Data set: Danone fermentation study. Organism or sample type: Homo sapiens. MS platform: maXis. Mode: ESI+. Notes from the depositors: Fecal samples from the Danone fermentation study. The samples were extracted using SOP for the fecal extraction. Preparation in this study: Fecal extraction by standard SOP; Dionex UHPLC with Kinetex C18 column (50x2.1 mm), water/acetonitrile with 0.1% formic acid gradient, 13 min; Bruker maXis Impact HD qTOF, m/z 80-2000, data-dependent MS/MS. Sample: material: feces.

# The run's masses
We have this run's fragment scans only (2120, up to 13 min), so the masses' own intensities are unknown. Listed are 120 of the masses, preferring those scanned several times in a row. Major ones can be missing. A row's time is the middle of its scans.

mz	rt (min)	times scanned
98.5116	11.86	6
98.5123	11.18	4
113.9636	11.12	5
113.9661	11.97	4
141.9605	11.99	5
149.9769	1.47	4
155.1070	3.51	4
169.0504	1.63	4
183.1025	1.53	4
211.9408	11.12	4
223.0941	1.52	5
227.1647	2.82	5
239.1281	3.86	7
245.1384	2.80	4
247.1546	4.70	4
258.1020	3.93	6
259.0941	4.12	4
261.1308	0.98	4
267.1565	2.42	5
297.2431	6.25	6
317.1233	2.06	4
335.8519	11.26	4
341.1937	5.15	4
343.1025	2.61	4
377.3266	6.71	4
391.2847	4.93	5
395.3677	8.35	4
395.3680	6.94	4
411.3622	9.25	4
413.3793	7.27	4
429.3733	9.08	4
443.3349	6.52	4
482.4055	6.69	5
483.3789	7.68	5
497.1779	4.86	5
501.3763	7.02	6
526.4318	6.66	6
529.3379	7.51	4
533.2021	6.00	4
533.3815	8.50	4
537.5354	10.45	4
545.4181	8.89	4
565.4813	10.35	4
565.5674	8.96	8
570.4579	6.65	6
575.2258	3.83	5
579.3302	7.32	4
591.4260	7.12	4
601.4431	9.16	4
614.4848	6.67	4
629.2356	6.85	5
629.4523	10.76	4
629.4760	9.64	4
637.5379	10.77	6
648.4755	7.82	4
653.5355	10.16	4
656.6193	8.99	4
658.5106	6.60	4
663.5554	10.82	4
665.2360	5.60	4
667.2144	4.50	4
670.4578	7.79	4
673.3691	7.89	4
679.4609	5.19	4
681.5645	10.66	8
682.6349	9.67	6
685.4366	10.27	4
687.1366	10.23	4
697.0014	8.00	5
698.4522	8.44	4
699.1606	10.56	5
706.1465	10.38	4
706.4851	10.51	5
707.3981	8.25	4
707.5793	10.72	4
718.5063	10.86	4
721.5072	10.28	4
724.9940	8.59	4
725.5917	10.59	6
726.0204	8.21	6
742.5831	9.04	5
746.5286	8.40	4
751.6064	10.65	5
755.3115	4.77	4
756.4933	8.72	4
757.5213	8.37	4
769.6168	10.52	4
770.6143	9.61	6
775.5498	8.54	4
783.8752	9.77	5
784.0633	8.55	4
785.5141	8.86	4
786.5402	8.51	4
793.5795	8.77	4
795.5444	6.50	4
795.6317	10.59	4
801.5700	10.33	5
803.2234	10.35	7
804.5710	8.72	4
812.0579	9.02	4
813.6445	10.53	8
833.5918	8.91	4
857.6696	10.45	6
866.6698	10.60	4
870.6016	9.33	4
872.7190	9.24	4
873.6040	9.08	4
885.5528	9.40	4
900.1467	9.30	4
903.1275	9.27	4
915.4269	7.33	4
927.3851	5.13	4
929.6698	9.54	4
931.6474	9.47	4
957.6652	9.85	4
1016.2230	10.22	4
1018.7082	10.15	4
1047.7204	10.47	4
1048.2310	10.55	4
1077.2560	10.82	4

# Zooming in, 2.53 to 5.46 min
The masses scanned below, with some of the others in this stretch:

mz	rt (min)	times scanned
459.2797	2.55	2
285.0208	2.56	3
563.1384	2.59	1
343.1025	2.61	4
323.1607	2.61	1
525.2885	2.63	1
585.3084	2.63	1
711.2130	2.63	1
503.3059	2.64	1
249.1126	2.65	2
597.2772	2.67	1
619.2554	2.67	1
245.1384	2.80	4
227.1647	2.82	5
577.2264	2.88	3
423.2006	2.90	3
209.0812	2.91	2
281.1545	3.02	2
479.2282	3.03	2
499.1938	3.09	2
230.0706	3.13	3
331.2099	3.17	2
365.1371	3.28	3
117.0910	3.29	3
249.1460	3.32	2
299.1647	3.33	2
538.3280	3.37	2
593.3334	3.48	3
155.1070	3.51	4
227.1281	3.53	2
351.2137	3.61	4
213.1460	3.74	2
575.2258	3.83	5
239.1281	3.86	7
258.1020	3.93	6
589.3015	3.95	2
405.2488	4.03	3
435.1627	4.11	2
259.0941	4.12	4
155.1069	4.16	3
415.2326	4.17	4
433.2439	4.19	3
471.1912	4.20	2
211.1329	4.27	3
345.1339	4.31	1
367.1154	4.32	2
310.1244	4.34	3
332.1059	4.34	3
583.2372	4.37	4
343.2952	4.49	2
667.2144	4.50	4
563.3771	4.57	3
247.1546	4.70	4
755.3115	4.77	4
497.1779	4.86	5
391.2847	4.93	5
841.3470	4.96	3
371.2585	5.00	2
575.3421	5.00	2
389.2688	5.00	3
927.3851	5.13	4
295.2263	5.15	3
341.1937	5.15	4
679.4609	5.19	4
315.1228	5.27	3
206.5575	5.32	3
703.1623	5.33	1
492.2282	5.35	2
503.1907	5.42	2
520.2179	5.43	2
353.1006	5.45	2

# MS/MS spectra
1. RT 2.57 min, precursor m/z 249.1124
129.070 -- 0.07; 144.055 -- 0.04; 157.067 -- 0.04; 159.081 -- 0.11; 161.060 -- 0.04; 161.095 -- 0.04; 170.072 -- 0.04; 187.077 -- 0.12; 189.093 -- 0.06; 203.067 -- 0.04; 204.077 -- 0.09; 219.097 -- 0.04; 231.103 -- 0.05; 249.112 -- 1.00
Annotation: The ion is C14H17O4+. A better scan would help confirm this.

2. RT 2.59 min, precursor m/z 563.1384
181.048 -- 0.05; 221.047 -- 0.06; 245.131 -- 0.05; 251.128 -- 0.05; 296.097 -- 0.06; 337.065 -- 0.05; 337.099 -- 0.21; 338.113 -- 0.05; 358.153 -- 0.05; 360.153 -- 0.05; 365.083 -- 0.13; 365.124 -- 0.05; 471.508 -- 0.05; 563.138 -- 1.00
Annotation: Best ion formula, uncertain: C24H28NaO14+. A better scan would help confirm this.

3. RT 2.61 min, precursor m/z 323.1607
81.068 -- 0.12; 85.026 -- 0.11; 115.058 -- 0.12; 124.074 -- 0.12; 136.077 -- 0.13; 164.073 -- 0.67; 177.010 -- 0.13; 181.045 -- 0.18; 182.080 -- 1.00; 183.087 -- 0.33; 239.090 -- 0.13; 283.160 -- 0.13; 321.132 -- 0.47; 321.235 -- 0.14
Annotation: Best ion formula, uncertain: C16H23N2O5+. A better scan would help confirm this.

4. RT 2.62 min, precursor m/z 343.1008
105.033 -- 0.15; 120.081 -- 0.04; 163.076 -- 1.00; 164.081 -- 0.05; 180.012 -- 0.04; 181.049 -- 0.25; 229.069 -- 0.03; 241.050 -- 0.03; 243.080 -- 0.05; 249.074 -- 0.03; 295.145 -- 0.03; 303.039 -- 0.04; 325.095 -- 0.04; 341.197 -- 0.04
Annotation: C15H19O9+; most likely C15H20O10 as [M+H-H2O]+. No structure assigned. A better scan would help confirm this. Estimated probability 0.85.
Structure candidates for C15H20O10 [M+H-H2O]+, most likely first:
COc1cc(C(=O)OCC2OC(O)C(O)C(O)C2O)cc(OC)c1O 0.42
Benzoic acid + 1O, 2MeO, O-Hex, COc1cc(C(=O)OC2OC(CO)C(O)C(O)C2O)cc(OC)c1O 0.08
COc1cc(C(=O)OC2C(O)OC(CO)C(O)C2O)cc(OC)c1O 0.04
COc1cc(C(=O)OCC(O)C(O)C(O)C(O)C=O)cc(OC)c1O (in silico) 0.03
not listed 0.43
Annotated peaks:
163.076 = C10H11O2+ loss of C5H8O7
105.033 = C7H5O+

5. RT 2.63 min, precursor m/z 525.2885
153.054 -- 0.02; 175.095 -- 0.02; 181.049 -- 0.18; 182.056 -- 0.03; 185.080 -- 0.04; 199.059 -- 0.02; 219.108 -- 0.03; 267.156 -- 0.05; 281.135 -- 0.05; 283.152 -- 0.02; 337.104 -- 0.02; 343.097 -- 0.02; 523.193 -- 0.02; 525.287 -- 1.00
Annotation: Tentatively undecaethylene glycol, OCCOCCOCCOCCOCCOCCOCCOCCOCCOCCOCCO (C22H46O12, [M+Na]+). This ion alone may not settle the call. Estimated probability 0.66.
Annotated peaks:
525.287 = C22H46NaO12+ precursor
185.080 = C7H14NaO4+
181.049 = C9H9O4+

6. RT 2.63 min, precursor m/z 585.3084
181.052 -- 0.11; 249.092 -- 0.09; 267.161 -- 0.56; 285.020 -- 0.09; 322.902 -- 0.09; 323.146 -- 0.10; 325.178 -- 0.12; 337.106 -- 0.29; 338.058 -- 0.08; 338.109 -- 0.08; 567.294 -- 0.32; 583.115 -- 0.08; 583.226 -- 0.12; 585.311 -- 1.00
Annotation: C27H38FN10O4+ fits the precursor's mass; [M+H]+ of C27H37FN10O4. Structure not assigned.
Annotated peaks:
585.311 = C27H38FN10O4+ precursor
567.294 = C27H36FN10O3+ loss of H2O
338.058 = C17H9FN3O4+
181.052 = C7H6FN4O+

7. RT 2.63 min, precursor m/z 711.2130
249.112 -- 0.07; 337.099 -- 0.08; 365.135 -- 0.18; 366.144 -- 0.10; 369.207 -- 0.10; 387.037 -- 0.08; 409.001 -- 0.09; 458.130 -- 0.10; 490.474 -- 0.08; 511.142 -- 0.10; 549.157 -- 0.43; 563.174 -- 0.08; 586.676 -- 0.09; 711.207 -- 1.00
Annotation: Best ion formula, uncertain: C30H40NaO18+. A better scan would help confirm this. Estimated probability 0.80.
Annotated peaks:
711.207 = C30H40NaO18+ precursor
549.157 = C24H30NaO13+ loss of C6H10O5
511.142 = C21H28NaO13+
409.001 = C14H10NaO13+
387.037 = C18H11O10+
366.144 = C20H23NaO5+•
249.112 = C14H17O4+

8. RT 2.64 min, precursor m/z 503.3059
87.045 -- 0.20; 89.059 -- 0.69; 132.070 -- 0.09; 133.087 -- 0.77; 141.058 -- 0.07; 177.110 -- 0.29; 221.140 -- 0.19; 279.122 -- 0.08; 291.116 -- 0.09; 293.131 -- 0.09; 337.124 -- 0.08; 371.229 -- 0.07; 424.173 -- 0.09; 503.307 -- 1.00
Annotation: Comes out with scan 5, and the two masses fit one molecule, C22H46O12, as [M+Na]+ there and [M+H]+ here. Likely undecaethylene glycol, OCCOCCOCCOCCOCCOCCOCCOCCOCCOCCOCCO (C22H46O12, [M+H]+). Estimated probability 0.83. Class: Organooxygen compounds.
Structure candidates for C22H46O12 [M+H]+, most likely first:
undecaethylene glycol, OCCOCCOCCOCCOCCOCCOCCOCCOCCOCCOCCO 0.83
not listed 0.17
Annotated peaks:
503.307 = C22H47O12+ precursor
371.229 = C16H35O9+ (piece *OCCOCCOCCOCCOCCOCCOCCOCCO)
133.087 = C6H13O3+ (piece *CCOCCOCCO)
89.059 = C4H9O2+ (piece *CCOCCO)

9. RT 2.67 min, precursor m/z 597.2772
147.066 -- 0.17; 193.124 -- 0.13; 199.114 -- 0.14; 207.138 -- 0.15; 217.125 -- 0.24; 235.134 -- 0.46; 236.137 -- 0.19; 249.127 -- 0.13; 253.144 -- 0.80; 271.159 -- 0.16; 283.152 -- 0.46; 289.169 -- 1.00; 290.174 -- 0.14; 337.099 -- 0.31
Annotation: C26H45O15+; most likely C26H44O15 as [M+H]+. No structure assigned.

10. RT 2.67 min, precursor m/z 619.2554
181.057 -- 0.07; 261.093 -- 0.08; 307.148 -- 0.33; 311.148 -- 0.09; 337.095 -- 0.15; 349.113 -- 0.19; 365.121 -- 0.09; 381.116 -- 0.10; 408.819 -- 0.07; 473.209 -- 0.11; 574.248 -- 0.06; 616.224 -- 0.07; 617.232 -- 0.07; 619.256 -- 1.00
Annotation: The ion is C26H44NaO15+. This ion alone may not settle the call.

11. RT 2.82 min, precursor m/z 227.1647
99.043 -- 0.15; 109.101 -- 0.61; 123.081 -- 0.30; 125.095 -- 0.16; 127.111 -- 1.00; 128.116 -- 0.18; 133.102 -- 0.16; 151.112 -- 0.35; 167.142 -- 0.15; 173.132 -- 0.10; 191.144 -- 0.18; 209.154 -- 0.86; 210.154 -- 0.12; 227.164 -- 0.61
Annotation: The ion is C13H23O3+. Estimated probability 1.00.
Annotated peaks:
227.164 = C13H23O3+ precursor
209.154 = C13H21O2+ loss of H2O
191.144 = C13H19O+ loss of 2 H2O
173.132 = C13H17+ loss of 3 H2O
151.112 = C10H15O+ loss of C3H8O2
133.102 = C10H13+
127.111 = C8H15O+ loss of C5H8O2
123.081 = C8H11O+ loss of C5H12O2
109.101 = C8H13+ loss of C5H10O3
99.043 = C5H7O2+ loss of C8H16O

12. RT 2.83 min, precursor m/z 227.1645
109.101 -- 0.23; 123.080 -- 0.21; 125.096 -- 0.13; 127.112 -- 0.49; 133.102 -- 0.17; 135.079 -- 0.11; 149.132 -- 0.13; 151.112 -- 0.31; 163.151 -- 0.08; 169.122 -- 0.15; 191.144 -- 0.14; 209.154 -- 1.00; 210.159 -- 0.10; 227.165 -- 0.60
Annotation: The ion is C13H23O3+. Estimated probability 1.00.
Annotated peaks:
227.165 = C13H23O3+ precursor
209.154 = C13H21O2+ loss of H2O
191.144 = C13H19O+ loss of 2 H2O
169.122 = C10H17O2+ loss of C3H6O
151.112 = C10H15O+ loss of C3H8O2
149.132 = C11H17+ loss of C2H6O3
133.102 = C10H13+
127.112 = C8H15O+ loss of C5H8O2
125.096 = C8H13O+ loss of C5H10O2
123.080 = C8H11O+ loss of C5H12O2
109.101 = C8H13+ loss of C5H10O3

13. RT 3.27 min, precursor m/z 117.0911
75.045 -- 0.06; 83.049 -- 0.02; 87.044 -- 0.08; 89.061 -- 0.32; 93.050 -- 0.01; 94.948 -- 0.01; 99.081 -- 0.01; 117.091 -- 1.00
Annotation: C6H13O2+; most likely C6H12O2 as [M+H]+. No structure assigned. Estimated probability 0.98. Class: Fatty Acyls.
Structure candidates for C6H12O2 [M+H]+, most likely first:
hexanoate, CCCCCC(=O)O 0.37
4-Methylvaleric acid, CC(C)CCC(=O)O 0.07
2-Methylvaleric Acid, CCCC(C)C(=O)O 0.04
2,2-dimethylbutyric acid, CCC(C)(C)C(=O)O 0.03
2-ethylbutyric acid, CCC(CC)C(=O)O 0.03
not listed 0.46
Annotated peaks:
117.091 = C6H13O2+ precursor
99.081 = C6H11O+ loss of H2O
89.061 = C4H9O2+ loss of C2H4
87.044 = C4H7O2+ loss of C2H6
83.049 = C5H7O+
75.045 = C3H7O2+ loss of C3H6

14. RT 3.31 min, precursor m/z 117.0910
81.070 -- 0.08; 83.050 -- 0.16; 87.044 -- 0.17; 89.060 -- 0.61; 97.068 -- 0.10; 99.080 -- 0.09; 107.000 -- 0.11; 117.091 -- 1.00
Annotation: C6H13O2+; most likely C6H12O2 as [M+H]+. No structure assigned. Estimated probability 0.83.
Structure candidates for C6H12O2 [M+H]+, most likely first:
Methyl pentanoate, CCCCC(=O)OC 0.23
Methyl (R)-2-methylbutanoate, CCC(C)C(=O)OC 0.06
2,2-dimethylbutyric acid, CCC(C)(C)C(=O)O 0.05
2-Methylvaleric Acid, CCCC(C)C(=O)O 0.04
CCC(C)CC(=O)O 0.04
not listed 0.58
Annotated peaks:
117.091 = C6H13O2+ precursor
99.080 = C6H11O+ loss of H2O
89.060 = C4H9O2+ loss of C2H4
87.044 = C4H7O2+ loss of C2H6
83.050 = C5H7O+
81.070 = C6H9+ loss of 2 H2O

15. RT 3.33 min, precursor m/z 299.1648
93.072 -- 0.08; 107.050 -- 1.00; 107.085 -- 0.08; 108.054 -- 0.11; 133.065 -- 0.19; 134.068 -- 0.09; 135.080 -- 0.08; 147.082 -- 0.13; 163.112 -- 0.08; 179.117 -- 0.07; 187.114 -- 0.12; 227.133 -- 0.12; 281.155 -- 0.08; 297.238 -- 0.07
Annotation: The ion is C19H23O3+. Estimated probability 0.99.
Annotated peaks:
281.155 = C19H21O2+ loss of H2O
163.112 = C11H15O+ loss of C8H8O2
133.065 = C9H9O+ loss of C10H14O2
107.085 = C8H11+ loss of C11H12O3
107.050 = C7H7O+ loss of C12H16O2

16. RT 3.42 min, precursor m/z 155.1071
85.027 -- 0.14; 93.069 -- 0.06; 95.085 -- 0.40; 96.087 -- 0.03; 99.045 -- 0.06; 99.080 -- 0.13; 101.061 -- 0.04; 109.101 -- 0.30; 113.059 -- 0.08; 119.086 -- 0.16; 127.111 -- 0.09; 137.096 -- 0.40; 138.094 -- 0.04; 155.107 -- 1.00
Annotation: C9H15O2+; most likely C9H14O2 as [M+H]+. No structure assigned. Estimated probability 0.90.
Structure candidates for C9H14O2 [M+H]+, most likely first:
5-pent-1-enyloxolan-2-one, CCCC=CC1CCC(=O)O1 0.14
5-(3-methylbut-1-enyl)oxolan-2-one, CC(C)C=CC1CCC(=O)O1 0.04
not listed 0.82
Annotated peaks:
155.107 = C9H15O2+ precursor
137.096 = C9H13O+ loss of H2O
127.111 = C8H15O+ loss of CO
119.086 = C9H11+ loss of 2 H2O
109.101 = C8H13+ loss of CH2O2
101.061 = C5H9O2+ loss of C4H6
99.080 = C6H11O+ loss of C3H4O
99.045 = C5H7O2+ loss of C4H8
95.085 = C7H11+ loss of C2H4O2
93.069 = C7H9+ loss of C2H6O2

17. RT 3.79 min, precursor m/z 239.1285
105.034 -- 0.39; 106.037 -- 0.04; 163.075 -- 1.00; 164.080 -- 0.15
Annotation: C13H19O4+; most likely C13H18O4 as [M+H]+. No structure assigned. Estimated probability 1.00. Class: Benzene and substituted derivatives.
Annotated peaks:
163.075 = C10H11O2+ loss of C3H8O2
105.034 = C7H5O+ loss of C6H14O3

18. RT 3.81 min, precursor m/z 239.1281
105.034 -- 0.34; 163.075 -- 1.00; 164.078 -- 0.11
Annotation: C13H19O4+; most likely C13H18O4 as [M+H]+. No structure assigned. Estimated probability 1.00. Class: Benzene and substituted derivatives.
Annotated peaks:
163.075 = C10H11O2+ loss of C3H8O2
105.034 = C7H5O+ loss of C6H14O3

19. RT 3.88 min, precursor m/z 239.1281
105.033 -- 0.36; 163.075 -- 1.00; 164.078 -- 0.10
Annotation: C13H19O4+; most likely C13H18O4 as [M+H]+. No structure assigned. Estimated probability 1.00. Class: Benzene and substituted derivatives.
Annotated peaks:
163.075 = C10H11O2+ loss of C3H8O2
105.033 = C7H5O+ loss of C6H14O3

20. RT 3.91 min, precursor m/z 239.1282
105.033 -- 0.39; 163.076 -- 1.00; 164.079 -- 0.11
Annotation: C13H19O4+; most likely C13H18O4 as [M+H]+. No structure assigned. Estimated probability 1.00. Class: Benzene and substituted derivatives.
Annotated peaks:
163.076 = C10H11O2+ loss of C3H8O2
105.033 = C7H5O+ loss of C6H14O3

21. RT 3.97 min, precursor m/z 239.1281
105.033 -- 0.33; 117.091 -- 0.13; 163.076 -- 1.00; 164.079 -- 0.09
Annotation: C13H19O4+; most likely C13H18O4 as [M+H]+. No structure assigned. Estimated probability 1.00. Class: Benzene and substituted derivatives.
Annotated peaks:
163.076 = C10H11O2+ loss of C3H8O2
117.091 = C6H13O2+ loss of C7H6O2
105.033 = C7H5O+ loss of C6H14O3

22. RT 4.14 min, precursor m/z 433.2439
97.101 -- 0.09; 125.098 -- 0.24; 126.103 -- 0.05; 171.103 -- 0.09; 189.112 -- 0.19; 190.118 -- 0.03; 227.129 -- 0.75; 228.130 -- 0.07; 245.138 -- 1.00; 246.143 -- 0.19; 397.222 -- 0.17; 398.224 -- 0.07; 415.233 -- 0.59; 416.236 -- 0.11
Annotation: Best ion formula, uncertain: C21H37O9+.
Annotated peaks:
415.233 = C21H35O8+ loss of H2O
397.222 = C21H33O7+ loss of 2 H2O
245.138 = C12H21O5+ loss of C9H16O4
227.129 = C12H19O4+
189.112 = C9H17O4+
171.103 = C9H15O3+
97.101 = C7H13+

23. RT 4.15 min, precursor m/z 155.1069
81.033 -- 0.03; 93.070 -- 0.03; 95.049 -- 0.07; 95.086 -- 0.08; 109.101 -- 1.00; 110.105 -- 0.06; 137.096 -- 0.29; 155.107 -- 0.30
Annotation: C9H15O2+; most likely C9H14O2 as [M+H]+. No structure assigned. Estimated probability 0.98.
Structure candidates for C9H14O2 [M+H]+, most likely first:
2-nonen-4-olide, CCCCCC1C=CC(=O)O1 0.43
2-butan-2-yl-2,3-dihydropyran-6-one, CCC(C)C1CC=CC(=O)O1 0.05
2-butyl-3-methyl-2H-furan-5-one, CCCCC1OC(=O)C=C1C 0.03
not listed 0.49
Annotated peaks:
155.107 = C9H15O2+ precursor
137.096 = C9H13O+ loss of H2O
109.101 = C8H13+ loss of CH2O2
95.086 = C7H11+ loss of C2H4O2
95.049 = C6H7O+ loss of C3H8O

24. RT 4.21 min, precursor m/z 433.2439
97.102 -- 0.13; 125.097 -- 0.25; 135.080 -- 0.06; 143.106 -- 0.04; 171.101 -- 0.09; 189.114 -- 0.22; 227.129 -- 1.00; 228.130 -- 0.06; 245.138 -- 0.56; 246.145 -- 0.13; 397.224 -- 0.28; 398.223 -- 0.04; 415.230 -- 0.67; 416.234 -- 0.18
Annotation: Best ion formula, uncertain: C21H37O9+.
Annotated peaks:
397.224 = C21H33O7+ loss of 2 H2O
245.138 = C12H21O5+ loss of C9H16O4
227.129 = C12H19O4+
171.101 = C9H15O3+
135.080 = C9H11O+
125.097 = C8H13O+
97.102 = C7H13+

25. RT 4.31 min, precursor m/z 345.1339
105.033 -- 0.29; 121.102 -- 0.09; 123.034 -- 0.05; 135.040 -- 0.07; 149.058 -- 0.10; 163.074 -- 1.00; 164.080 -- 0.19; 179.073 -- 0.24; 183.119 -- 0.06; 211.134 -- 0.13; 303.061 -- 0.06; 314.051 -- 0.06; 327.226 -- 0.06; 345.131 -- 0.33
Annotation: Best ion formula, uncertain: C19H21O6+.

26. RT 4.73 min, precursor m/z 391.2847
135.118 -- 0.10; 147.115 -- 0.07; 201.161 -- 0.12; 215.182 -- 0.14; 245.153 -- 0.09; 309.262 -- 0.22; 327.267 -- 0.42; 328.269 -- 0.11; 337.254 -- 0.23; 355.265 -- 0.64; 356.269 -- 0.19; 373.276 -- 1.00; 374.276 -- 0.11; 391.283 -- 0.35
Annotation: The ion is C24H39O4+. Estimated probability 1.00. Class: Steroids and steroid derivatives.
Structure candidates for C24H38O4 [M+H]+, most likely first:
CC(CCC(=O)O)C1CCC2C3CC(=O)C4CC(O)CCC4(C)C3CCC12C 0.07
3beta-Hydroxy-11-oxo-5beta-cholan-24-oic Acid, CC(CCC(=O)O)C1CCC2C3CCC4CC(O)CCC4(C)C3C(=O)CC12C 0.05
3a,7k-chenodeoxy-cholic-acid, CC(CCC(=O)O)C1CCC2C3C(=O)CC4CC(O)CCC4(C)C3CCC12C 0.03
not listed 0.85
Annotated peaks:
391.283 = C24H39O4+ precursor
373.276 = C24H37O3+ loss of H2O
355.265 = C24H35O2+ loss of 2 H2O
337.254 = C24H33O+ loss of 3 H2O
135.118 = C10H15+

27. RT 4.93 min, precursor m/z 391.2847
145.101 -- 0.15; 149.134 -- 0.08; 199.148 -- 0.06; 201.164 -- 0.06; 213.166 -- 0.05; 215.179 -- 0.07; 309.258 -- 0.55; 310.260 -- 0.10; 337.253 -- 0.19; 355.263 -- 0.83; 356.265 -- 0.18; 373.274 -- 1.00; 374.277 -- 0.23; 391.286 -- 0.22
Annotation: 12-Ketolithocholic acid, C24H38O4, [M+H]+, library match (level 2). SMILES CC(CCC(=O)O)C1CCC2C3CCC4CC(O)CCC4(C)C3CC(=O)C12C Isomers are not excluded. Compound class: Steroids and steroid derivatives.
Annotated peaks:
391.286 = C24H39O4+ precursor
373.274 = C24H37O3+ loss of H2O
355.263 = C24H35O2+ loss of 2 H2O
337.253 = C24H33O+ loss of 3 H2O
309.258 = C23H33+
215.179 = C16H23+ loss of C8H16O4
201.164 = C15H21+ loss of C9H18O4
199.148 = C15H19+ loss of C9H20O4
149.134 = C11H17+
145.101 = C11H13+

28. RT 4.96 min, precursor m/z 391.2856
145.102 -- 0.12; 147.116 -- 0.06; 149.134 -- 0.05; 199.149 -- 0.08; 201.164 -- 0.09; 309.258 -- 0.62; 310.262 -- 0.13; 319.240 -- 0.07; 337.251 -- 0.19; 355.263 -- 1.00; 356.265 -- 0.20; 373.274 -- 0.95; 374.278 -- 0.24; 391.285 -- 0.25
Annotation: [M+H]+, C24H38O4, CC(CCC(=O)O)C1CCC2C3CCC4CC(O)CCC4(C)C3CC(=O)C12C, 12-Ketolithocholic acid [level 2]. Class: Lipids and lipid-like molecules > Steroids and steroid derivatives.
Annotated peaks:
391.285 = C24H39O4+ precursor
373.274 = C24H37O3+ loss of H2O
355.263 = C24H35O2+ loss of 2 H2O
309.258 = C23H33+
201.164 = C15H21+ loss of C9H18O4
199.149 = C15H19+ loss of C9H20O4
145.102 = C11H13+

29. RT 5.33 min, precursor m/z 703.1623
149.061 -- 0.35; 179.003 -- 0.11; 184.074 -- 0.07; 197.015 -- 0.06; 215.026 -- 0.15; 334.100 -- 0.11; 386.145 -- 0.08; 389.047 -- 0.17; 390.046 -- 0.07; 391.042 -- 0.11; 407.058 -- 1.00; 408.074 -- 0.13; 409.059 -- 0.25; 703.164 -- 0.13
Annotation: Precursor ion composition C28H32FN2O18+; no structure assigned.
Annotated peaks:
703.164 = C28H32FN2O18+ precursor
408.074 = C18H15FNO9+

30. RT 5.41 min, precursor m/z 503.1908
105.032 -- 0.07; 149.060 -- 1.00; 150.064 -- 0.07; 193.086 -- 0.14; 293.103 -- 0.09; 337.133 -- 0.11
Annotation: C26H31O10+; most likely C26H30O10 as [M+H]+. No structure assigned. Estimated probability 0.99. Class: Benzene and substituted derivatives.
Structure candidates for C26H30O10 [M+H]+, most likely first:
O=C(CCC(=O)OCCOCCOC(=O)c1ccccc1)OCCOCCOC(=O)c1ccccc1 (in silico) 0.22
not listed 0.78
Annotated peaks:
293.103 = C15H17O6+
193.086 = C11H13O3+
149.060 = C9H9O2+

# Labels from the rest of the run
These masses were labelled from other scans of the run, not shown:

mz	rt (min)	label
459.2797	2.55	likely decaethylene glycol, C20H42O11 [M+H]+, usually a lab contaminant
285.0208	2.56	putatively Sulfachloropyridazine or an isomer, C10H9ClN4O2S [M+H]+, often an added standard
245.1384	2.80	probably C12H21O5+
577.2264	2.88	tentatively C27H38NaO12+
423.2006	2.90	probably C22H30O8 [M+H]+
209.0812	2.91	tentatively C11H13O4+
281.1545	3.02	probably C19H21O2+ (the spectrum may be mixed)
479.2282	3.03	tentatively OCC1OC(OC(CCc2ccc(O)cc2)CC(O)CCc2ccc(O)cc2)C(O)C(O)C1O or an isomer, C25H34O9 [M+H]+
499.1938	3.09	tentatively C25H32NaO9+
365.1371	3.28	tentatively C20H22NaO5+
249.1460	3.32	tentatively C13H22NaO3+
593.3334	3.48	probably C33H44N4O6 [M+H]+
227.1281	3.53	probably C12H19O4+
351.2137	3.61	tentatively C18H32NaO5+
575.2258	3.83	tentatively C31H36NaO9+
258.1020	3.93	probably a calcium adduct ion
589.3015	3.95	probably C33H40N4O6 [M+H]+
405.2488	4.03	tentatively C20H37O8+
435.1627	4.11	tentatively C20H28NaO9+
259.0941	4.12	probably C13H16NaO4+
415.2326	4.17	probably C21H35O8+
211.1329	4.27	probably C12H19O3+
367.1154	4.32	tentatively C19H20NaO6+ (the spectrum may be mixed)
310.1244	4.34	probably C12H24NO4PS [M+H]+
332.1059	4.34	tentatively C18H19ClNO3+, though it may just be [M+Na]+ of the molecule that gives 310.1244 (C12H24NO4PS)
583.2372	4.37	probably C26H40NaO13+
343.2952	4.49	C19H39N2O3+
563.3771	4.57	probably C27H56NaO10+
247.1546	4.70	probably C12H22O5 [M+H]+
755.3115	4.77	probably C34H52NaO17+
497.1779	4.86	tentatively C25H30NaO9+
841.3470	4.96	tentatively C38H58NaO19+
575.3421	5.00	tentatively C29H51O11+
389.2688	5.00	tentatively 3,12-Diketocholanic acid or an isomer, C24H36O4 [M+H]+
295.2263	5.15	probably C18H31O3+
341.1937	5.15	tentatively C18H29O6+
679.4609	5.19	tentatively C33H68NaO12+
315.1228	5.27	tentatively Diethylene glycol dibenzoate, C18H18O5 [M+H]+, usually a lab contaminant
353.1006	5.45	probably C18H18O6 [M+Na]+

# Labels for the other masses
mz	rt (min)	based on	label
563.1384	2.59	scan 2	tentatively C24H28NaO14+
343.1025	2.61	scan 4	probably C15H20O10 [M+H-H2O]+
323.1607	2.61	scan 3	tentatively C16H23N2O5+
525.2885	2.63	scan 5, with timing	probably [M+Na]+ of the molecule that gives 503.3059 (likely undecaethylene glycol), usually a lab contaminant
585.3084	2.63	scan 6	probably C27H37FN10O4 [M+H]+
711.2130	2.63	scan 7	tentatively C30H40NaO18+
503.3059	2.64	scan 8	likely undecaethylene glycol, C22H46O12 [M+H]+, usually a lab contaminant
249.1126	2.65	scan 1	probably C14H17O4+
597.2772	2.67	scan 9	probably C26H44O15 [M+H]+
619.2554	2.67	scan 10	probably C26H44NaO15+
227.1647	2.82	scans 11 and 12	C13H23O3+
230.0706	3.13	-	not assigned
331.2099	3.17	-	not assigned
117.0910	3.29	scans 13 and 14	probably C6H12O2 [M+H]+
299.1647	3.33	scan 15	C19H23O3+
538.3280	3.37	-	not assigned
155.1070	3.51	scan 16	probably C9H14O2 [M+H]+
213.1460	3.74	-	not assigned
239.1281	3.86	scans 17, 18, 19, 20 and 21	probably C13H18O4 [M+H]+
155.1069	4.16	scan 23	probably C9H14O2 [M+H]+
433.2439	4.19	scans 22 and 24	tentatively C21H37O9+
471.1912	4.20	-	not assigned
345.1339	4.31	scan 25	tentatively C19H21O6+
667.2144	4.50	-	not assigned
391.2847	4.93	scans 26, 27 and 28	putatively 12-Ketolithocholic acid, C24H38O4 [M+H]+
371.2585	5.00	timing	probably [M+H-H2O]+ of the molecule that gives 389.2688 (tentatively 3,12-Diketocholanic acid or an isomer)
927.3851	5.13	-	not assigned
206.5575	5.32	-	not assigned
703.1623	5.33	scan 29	C28H32FN2O18+
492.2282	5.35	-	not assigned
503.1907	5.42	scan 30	probably C26H30O10 [M+H]+
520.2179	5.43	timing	probably [M+NH4]+ of the molecule that gives 503.1907 (C26H30O10)

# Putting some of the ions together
- At 2.64 min, 2 masses probably come from one molecule, likely undecaethylene glycol (C22H46O12), usually a lab contaminant: 503.3059 [M+H]+ and 525.2885 [M+Na]+.
- At 5.00 min, 2 masses probably come from one molecule, tentatively 3,12-Diketocholanic acid or an isomer (C24H36O4): 389.2688 [M+H]+ and 371.2585 [M+H-H2O]+.
- At 5.42 min, 2 masses probably come from one molecule, C26H30O10: 503.1907 [M+H]+ and 520.2179 [M+NH4]+.